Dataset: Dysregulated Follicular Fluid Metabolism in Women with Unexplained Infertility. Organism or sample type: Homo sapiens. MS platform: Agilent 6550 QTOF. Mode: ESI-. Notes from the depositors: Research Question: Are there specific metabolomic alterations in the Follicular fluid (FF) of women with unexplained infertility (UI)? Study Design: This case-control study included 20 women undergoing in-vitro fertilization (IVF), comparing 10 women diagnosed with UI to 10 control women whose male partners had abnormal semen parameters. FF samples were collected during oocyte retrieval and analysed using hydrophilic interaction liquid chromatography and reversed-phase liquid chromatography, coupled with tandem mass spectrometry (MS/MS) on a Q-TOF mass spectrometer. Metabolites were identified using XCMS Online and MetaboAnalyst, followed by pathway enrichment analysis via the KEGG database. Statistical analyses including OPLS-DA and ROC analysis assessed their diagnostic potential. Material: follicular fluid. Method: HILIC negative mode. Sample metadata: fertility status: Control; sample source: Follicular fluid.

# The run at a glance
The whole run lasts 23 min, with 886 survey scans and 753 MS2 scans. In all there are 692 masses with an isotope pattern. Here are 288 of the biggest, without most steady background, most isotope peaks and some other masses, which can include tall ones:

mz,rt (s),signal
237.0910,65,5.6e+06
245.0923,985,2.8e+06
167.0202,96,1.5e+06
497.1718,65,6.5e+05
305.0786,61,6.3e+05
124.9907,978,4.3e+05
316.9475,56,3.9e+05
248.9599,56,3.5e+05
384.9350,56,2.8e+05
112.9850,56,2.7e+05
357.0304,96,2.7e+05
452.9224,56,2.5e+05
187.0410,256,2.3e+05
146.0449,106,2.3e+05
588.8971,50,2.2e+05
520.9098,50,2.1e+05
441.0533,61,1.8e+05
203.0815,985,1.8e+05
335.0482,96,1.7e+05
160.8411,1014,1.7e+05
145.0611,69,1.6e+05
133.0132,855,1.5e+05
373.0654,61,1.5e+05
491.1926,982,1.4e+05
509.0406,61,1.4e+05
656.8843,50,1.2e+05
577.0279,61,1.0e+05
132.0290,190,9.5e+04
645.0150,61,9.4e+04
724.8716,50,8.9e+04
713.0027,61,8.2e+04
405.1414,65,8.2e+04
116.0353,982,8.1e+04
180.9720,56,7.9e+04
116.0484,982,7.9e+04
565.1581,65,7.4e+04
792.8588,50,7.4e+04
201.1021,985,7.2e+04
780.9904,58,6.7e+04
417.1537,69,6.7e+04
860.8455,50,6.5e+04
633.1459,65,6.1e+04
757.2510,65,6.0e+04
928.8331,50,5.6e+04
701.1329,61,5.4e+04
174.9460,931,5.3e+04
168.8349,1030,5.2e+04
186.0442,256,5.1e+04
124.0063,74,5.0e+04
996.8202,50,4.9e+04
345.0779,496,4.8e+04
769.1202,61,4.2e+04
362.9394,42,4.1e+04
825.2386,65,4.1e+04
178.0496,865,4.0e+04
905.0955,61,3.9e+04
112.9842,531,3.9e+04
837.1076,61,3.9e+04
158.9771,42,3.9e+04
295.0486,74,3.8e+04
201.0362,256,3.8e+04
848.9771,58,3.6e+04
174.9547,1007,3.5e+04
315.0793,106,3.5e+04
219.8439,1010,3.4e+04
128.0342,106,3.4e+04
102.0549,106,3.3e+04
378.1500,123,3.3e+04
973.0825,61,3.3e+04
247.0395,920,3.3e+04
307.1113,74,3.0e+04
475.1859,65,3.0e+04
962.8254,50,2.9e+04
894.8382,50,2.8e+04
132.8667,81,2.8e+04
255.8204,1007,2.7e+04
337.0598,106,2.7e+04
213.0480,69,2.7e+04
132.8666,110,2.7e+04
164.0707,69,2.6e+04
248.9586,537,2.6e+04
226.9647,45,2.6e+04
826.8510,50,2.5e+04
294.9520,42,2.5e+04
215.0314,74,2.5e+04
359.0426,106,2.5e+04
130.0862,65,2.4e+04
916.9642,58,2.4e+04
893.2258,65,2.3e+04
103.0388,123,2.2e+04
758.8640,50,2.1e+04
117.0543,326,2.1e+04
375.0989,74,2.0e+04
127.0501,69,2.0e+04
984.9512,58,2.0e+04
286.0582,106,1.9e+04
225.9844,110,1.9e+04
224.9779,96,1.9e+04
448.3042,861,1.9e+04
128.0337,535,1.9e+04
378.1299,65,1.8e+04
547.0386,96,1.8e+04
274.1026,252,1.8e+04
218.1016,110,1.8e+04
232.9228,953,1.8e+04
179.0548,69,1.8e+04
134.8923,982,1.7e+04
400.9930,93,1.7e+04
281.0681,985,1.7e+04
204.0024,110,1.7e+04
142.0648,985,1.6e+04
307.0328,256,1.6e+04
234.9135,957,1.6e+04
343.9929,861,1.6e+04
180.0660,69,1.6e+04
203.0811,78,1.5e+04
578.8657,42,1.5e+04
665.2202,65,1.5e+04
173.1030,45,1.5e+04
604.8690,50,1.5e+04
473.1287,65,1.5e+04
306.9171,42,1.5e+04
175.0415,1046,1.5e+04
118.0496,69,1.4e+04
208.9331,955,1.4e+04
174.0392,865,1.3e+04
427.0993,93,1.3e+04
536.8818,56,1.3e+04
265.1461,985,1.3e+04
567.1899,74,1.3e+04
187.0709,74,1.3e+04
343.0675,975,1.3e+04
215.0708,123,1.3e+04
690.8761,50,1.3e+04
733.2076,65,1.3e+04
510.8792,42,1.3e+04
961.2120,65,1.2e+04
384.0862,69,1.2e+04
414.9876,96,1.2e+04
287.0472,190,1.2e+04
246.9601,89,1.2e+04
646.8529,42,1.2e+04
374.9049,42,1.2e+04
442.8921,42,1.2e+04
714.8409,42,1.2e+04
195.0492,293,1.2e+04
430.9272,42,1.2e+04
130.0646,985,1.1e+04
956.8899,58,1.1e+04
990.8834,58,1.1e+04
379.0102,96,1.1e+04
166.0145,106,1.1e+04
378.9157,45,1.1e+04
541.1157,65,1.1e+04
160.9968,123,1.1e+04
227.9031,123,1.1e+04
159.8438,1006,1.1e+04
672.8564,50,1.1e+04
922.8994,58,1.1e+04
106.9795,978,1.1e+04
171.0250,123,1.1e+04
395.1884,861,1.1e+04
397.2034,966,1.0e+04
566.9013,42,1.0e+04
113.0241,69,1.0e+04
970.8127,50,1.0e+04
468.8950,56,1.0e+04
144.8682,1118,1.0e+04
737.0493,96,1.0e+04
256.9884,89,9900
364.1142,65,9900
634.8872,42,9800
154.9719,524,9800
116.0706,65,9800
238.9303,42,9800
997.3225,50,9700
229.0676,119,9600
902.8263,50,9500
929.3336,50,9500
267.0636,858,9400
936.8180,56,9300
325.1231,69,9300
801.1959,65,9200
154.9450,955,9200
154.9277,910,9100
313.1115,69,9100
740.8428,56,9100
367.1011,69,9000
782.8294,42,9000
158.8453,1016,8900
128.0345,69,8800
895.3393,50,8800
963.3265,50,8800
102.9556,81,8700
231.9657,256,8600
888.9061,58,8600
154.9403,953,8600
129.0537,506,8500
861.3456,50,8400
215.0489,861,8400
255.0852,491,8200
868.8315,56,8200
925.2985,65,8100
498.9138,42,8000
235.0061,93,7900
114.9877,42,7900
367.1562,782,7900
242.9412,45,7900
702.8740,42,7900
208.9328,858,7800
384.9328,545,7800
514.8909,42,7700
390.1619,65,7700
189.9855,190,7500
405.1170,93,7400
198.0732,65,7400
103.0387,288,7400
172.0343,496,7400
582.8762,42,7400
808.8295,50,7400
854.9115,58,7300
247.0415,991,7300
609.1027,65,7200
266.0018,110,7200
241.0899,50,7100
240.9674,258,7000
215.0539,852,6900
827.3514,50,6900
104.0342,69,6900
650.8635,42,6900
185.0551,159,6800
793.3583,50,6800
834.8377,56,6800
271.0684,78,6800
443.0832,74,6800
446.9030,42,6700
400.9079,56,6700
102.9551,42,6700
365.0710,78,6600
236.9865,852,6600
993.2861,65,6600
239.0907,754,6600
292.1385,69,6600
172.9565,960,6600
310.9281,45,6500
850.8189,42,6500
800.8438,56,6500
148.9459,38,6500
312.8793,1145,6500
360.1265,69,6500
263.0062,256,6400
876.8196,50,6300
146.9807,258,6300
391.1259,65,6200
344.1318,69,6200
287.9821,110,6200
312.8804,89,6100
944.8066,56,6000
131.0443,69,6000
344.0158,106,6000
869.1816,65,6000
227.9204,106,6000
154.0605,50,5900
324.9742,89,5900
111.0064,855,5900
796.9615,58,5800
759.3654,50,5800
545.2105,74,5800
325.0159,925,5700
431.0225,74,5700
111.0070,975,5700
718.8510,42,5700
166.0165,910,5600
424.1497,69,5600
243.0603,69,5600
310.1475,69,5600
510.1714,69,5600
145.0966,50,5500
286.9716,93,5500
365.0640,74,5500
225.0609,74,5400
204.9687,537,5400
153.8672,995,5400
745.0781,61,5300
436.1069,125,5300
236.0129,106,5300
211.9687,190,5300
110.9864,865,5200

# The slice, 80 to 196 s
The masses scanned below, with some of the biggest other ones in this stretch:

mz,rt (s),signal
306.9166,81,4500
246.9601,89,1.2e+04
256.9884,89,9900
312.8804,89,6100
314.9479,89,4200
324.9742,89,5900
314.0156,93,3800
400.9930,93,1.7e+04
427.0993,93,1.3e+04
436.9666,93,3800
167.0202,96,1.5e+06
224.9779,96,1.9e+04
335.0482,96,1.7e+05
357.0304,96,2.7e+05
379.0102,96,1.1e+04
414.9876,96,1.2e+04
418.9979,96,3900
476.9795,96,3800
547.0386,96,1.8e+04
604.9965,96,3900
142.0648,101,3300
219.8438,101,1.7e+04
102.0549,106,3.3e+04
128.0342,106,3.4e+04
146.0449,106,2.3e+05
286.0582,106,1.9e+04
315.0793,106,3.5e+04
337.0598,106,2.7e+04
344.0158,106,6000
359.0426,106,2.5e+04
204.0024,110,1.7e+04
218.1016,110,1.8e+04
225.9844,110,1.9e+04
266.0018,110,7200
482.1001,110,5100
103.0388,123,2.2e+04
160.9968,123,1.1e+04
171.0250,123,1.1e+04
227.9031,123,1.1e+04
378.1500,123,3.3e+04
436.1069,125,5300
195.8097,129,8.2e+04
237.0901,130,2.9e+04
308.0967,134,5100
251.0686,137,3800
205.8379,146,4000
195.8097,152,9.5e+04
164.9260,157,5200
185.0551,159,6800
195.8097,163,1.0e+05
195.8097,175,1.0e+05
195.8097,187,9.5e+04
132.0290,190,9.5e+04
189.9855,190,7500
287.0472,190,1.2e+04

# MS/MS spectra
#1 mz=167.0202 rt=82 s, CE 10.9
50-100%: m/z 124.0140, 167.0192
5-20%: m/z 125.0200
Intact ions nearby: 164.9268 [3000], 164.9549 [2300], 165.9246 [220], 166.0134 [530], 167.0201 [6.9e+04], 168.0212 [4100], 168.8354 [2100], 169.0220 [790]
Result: Likely formula C5H4N4O3 ([M-H]-, ion C5H3N4O3-).
Chance of each structure for C5H4N4O3 [M-H]-: Uric acid, O=c1[nH]c(=O)c2[nH]c(O)nc2[nH]1 0.32 | something else 0.68
Fragment ions: 124.0140 C4H2N3O2- | 167.0192 C5H3N4O3- (precursor)

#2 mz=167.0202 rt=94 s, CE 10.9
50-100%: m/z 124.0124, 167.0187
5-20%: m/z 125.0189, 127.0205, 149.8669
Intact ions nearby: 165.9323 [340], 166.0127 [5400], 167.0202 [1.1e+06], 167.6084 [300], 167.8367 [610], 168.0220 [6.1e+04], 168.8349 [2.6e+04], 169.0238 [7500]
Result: Composition C5H3N4O3-; not identified further. A better scan would help confirm this. Much of the strong signal is not assigned to this ion.

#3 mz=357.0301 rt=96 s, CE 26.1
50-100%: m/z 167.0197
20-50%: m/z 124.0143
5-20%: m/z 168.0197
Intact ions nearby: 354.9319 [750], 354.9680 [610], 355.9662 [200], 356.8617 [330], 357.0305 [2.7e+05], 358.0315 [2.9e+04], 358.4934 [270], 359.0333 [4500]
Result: This mass peaks at the same time as that of scan 1, and together they fit one molecule, C5H4N4O3, as [M-H]- there and [2M+Na-2H]- here. That would make the ion C10H6N8NaO6-.
Fragment ions: 124.0143 C4H2N3O2- | 167.0197 C5H3N4O3-

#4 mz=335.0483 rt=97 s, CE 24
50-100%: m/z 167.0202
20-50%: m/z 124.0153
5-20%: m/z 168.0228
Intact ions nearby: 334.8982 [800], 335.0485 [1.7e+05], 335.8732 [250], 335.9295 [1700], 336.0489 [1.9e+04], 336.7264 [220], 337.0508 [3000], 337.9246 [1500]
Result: This mass peaks at the same time as that of scan 1, and the two masses fit one molecule, C5H4N4O3, as [M-H]- there and [2M-H]- here. So this ion is probably C10H7N8O6-.
Fragment ions: 167.0202 C5H3N4O3-

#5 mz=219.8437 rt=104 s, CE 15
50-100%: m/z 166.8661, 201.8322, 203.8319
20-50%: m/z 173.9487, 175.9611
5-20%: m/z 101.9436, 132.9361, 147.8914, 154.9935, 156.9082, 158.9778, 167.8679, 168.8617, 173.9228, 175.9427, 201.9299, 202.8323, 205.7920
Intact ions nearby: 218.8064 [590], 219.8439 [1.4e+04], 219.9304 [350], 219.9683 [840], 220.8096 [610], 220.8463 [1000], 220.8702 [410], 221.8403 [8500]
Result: Reads as inorganic or metal-containing ion. A better scan would help confirm this.

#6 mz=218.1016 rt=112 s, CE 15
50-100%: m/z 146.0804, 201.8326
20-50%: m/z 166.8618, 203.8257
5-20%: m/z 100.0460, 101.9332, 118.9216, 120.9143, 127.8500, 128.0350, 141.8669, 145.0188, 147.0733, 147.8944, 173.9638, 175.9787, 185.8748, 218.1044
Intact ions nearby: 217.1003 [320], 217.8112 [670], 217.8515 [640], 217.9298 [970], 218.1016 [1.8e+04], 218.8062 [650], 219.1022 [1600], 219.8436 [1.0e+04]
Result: Tentative composition C9H16NO5-. Much of the strong signal is not assigned to this ion.

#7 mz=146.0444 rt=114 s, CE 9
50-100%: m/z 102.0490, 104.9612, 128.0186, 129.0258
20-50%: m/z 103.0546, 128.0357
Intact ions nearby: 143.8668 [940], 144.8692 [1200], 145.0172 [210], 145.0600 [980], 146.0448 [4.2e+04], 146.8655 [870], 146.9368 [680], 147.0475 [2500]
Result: Composition C5H8NO4-; not identified further. A better scan would help confirm this. Much of the strong signal is not assigned to this ion.

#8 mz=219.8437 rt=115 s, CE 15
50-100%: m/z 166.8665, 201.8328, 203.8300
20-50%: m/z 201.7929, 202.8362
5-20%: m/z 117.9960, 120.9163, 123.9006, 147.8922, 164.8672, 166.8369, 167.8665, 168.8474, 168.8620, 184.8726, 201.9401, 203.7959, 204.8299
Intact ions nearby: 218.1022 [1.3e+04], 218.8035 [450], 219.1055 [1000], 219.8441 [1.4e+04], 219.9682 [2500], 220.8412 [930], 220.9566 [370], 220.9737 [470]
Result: Reads as inorganic or metal-containing ion.

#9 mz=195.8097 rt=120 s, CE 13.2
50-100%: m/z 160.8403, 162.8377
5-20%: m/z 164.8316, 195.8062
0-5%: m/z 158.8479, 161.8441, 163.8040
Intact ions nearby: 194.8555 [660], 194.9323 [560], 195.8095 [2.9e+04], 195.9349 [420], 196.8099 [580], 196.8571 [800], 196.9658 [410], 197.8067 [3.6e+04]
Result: Reads as inorganic or metal-containing ion.

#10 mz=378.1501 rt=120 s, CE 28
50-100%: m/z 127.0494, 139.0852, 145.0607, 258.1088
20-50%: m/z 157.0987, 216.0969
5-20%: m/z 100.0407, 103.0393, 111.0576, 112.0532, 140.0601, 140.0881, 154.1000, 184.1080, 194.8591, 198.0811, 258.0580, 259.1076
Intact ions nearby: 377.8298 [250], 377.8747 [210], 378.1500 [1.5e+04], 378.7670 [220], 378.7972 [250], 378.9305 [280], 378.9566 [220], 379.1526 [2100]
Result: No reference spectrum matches. No confident formula. Mass differences fit C6H10O5 to 216.0969.

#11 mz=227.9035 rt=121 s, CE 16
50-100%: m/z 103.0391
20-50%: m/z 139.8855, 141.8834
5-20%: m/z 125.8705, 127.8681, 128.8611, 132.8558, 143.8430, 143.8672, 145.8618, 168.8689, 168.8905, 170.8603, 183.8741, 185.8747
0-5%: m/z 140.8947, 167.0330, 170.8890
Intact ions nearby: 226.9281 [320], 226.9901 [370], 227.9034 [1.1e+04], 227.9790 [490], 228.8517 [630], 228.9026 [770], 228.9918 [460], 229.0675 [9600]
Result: Reads as inorganic or metal-containing ion. A better scan would help confirm this.

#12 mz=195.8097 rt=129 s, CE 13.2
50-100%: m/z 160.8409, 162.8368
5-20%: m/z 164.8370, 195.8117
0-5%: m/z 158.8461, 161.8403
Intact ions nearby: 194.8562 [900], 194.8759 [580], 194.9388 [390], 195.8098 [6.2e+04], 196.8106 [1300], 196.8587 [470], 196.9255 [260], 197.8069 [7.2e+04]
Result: Reads as inorganic or metal-containing ion.

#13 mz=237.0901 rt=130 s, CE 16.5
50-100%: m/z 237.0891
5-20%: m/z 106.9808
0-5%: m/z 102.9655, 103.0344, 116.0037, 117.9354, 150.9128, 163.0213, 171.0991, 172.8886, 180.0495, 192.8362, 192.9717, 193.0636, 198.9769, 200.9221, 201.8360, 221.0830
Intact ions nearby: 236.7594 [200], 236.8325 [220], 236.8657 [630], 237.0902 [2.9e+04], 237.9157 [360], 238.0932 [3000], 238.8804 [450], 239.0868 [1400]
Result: [M-H]- of C8H18N2O4S; best candidate, uncertain: 4-(2-Hydroxyethyl)-1-piperazineethanesulfonic acid, O=S(=O)(O)CCN1CCN(CCO)CC1.

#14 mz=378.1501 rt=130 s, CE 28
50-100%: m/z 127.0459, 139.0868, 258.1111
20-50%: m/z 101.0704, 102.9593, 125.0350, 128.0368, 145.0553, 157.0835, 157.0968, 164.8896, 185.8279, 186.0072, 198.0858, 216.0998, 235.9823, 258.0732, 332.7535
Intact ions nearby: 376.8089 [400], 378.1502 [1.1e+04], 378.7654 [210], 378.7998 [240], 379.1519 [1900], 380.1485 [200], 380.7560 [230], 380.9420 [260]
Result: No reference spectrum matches. No confident formula. Mass differences fit C6H10O5 to 216.0998.

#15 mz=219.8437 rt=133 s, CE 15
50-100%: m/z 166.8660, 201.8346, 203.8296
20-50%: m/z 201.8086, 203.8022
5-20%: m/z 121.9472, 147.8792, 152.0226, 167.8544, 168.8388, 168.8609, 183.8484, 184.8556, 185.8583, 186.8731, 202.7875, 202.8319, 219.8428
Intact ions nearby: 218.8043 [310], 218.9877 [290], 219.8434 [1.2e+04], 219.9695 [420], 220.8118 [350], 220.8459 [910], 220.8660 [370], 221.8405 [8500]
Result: Reads as inorganic or metal-containing ion. A better scan would help confirm this.

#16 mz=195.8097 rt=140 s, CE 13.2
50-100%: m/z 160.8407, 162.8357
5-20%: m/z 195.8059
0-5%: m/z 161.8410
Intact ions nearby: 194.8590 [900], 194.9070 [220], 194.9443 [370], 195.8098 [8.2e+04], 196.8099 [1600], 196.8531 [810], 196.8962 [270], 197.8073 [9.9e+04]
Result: Reads as inorganic or metal-containing ion.

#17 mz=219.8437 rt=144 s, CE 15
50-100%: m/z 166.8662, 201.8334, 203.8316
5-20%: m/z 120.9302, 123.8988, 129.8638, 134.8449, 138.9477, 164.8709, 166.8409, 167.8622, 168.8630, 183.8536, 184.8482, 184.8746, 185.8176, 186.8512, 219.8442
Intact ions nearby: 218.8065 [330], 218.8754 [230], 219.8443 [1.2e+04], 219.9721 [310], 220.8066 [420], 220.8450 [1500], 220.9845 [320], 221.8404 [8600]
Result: Reads as inorganic or metal-containing ion.

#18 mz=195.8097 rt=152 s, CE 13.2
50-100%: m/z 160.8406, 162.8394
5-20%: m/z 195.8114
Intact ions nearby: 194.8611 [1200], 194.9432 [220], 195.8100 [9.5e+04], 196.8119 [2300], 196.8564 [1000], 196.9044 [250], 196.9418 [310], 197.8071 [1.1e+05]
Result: Reads as inorganic or metal-containing ion.

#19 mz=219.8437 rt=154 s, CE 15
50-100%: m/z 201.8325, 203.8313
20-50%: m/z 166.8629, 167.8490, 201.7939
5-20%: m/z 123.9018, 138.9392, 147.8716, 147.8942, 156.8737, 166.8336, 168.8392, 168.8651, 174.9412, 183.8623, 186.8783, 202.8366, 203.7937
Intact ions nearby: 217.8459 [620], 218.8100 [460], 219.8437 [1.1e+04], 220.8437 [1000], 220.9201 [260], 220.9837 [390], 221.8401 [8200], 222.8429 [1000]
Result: Reads as inorganic or metal-containing ion. A better scan would help confirm this.

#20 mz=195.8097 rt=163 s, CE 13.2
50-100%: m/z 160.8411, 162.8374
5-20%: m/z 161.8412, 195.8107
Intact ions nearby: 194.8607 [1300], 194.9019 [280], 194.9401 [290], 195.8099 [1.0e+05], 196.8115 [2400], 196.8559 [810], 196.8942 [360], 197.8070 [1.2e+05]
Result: Reads as inorganic or metal-containing ion.

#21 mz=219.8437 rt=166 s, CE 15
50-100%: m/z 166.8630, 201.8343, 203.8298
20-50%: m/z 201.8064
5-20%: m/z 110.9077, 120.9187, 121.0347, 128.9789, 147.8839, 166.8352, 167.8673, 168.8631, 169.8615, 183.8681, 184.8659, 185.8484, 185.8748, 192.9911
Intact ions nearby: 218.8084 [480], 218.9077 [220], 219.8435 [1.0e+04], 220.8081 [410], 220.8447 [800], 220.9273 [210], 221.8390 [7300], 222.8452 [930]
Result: Reads as inorganic or metal-containing ion. A better scan would help confirm this.

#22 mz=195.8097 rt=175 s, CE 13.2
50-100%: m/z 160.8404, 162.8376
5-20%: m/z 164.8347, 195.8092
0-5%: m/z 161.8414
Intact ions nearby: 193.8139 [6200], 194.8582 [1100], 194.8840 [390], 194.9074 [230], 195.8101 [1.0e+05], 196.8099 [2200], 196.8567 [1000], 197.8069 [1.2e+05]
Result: Reads as inorganic or metal-containing ion.

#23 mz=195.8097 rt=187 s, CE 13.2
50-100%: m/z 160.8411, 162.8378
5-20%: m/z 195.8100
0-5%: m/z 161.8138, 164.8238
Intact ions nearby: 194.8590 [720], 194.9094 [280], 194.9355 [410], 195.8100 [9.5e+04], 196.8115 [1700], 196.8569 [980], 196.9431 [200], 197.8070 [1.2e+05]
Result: Reads as inorganic or metal-containing ion.

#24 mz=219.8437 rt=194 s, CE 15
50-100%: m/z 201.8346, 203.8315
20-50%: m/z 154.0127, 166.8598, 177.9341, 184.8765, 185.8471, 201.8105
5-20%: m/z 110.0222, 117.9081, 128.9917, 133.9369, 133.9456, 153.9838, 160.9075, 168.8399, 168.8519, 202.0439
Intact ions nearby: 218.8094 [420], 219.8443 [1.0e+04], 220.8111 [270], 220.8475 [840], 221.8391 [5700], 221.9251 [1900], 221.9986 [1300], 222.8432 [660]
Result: Reads as inorganic or metal-containing ion. A better scan would help confirm this.

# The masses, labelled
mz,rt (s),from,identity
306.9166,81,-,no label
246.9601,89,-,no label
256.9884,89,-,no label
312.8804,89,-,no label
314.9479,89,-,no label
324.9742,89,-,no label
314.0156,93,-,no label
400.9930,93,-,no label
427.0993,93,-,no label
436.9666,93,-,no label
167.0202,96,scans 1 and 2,probably C5H4N4O3 [M-H]-
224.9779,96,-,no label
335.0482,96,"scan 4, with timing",probably [2M-H]- of the molecule that gives 167.0202 (C5H4N4O3)
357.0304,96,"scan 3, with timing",probably [2M+Na-2H]- of the molecule that gives 167.0202 (C5H4N4O3)
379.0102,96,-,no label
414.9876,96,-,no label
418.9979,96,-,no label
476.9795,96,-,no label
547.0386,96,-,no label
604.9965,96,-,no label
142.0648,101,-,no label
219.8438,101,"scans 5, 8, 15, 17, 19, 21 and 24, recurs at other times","probably an inorganic or metal-containing ion (perhaps background, or a peak's tail)"
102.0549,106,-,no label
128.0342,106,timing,probably [M-H-H2O]- of the molecule that gives 146.0449 (C5H9NO4)
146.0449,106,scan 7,"probably C5H8NO4- (the spectrum may be mixed), which with 128.0342 and 315.0793 fits [M-H]- of C5H9NO4"
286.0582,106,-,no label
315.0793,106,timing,probably [2M+Na-2H]- of the molecule that gives 146.0449 (C5H9NO4)
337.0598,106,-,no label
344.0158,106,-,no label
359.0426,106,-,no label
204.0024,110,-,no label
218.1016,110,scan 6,tentatively C9H16NO5- (the spectrum may be mixed)
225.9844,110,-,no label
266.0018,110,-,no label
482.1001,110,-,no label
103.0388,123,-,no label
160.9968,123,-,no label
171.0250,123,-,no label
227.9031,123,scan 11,probably an inorganic or metal-containing ion
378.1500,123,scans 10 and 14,no label
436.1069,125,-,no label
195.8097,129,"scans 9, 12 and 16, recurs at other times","probably an inorganic or metal-containing ion (perhaps background, or a peak's tail)"
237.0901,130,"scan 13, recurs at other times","tentatively 4-(2-Hydroxyethyl)-1-piperazineethanesulfonic acid, C8H18N2O4S [M-H]-, usually a lab contaminant (perhaps background, or a peak's tail)"
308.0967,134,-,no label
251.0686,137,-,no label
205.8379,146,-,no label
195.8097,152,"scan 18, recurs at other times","probably an inorganic or metal-containing ion (perhaps background, or a peak's tail)"
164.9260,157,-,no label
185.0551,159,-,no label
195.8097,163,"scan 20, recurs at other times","probably an inorganic or metal-containing ion (perhaps background, or a peak's tail)"
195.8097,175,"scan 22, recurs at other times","probably an inorganic or metal-containing ion (perhaps background, or a peak's tail)"
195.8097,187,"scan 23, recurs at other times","probably an inorganic or metal-containing ion (perhaps background, or a peak's tail)"
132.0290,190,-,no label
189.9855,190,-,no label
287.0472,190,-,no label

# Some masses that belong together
- At 96 s, 3 masses probably come from one molecule, C5H4N4O3: 167.0202 [M-H]-, 335.0482 [2M-H]- and 357.0304 [2M+Na-2H]-.
- At 106 s, 3 masses probably come from one molecule, C5H9NO4: 146.0449 [M-H]-, 128.0342 [M-H-H2O]- and 315.0793 [2M+Na-2H]-.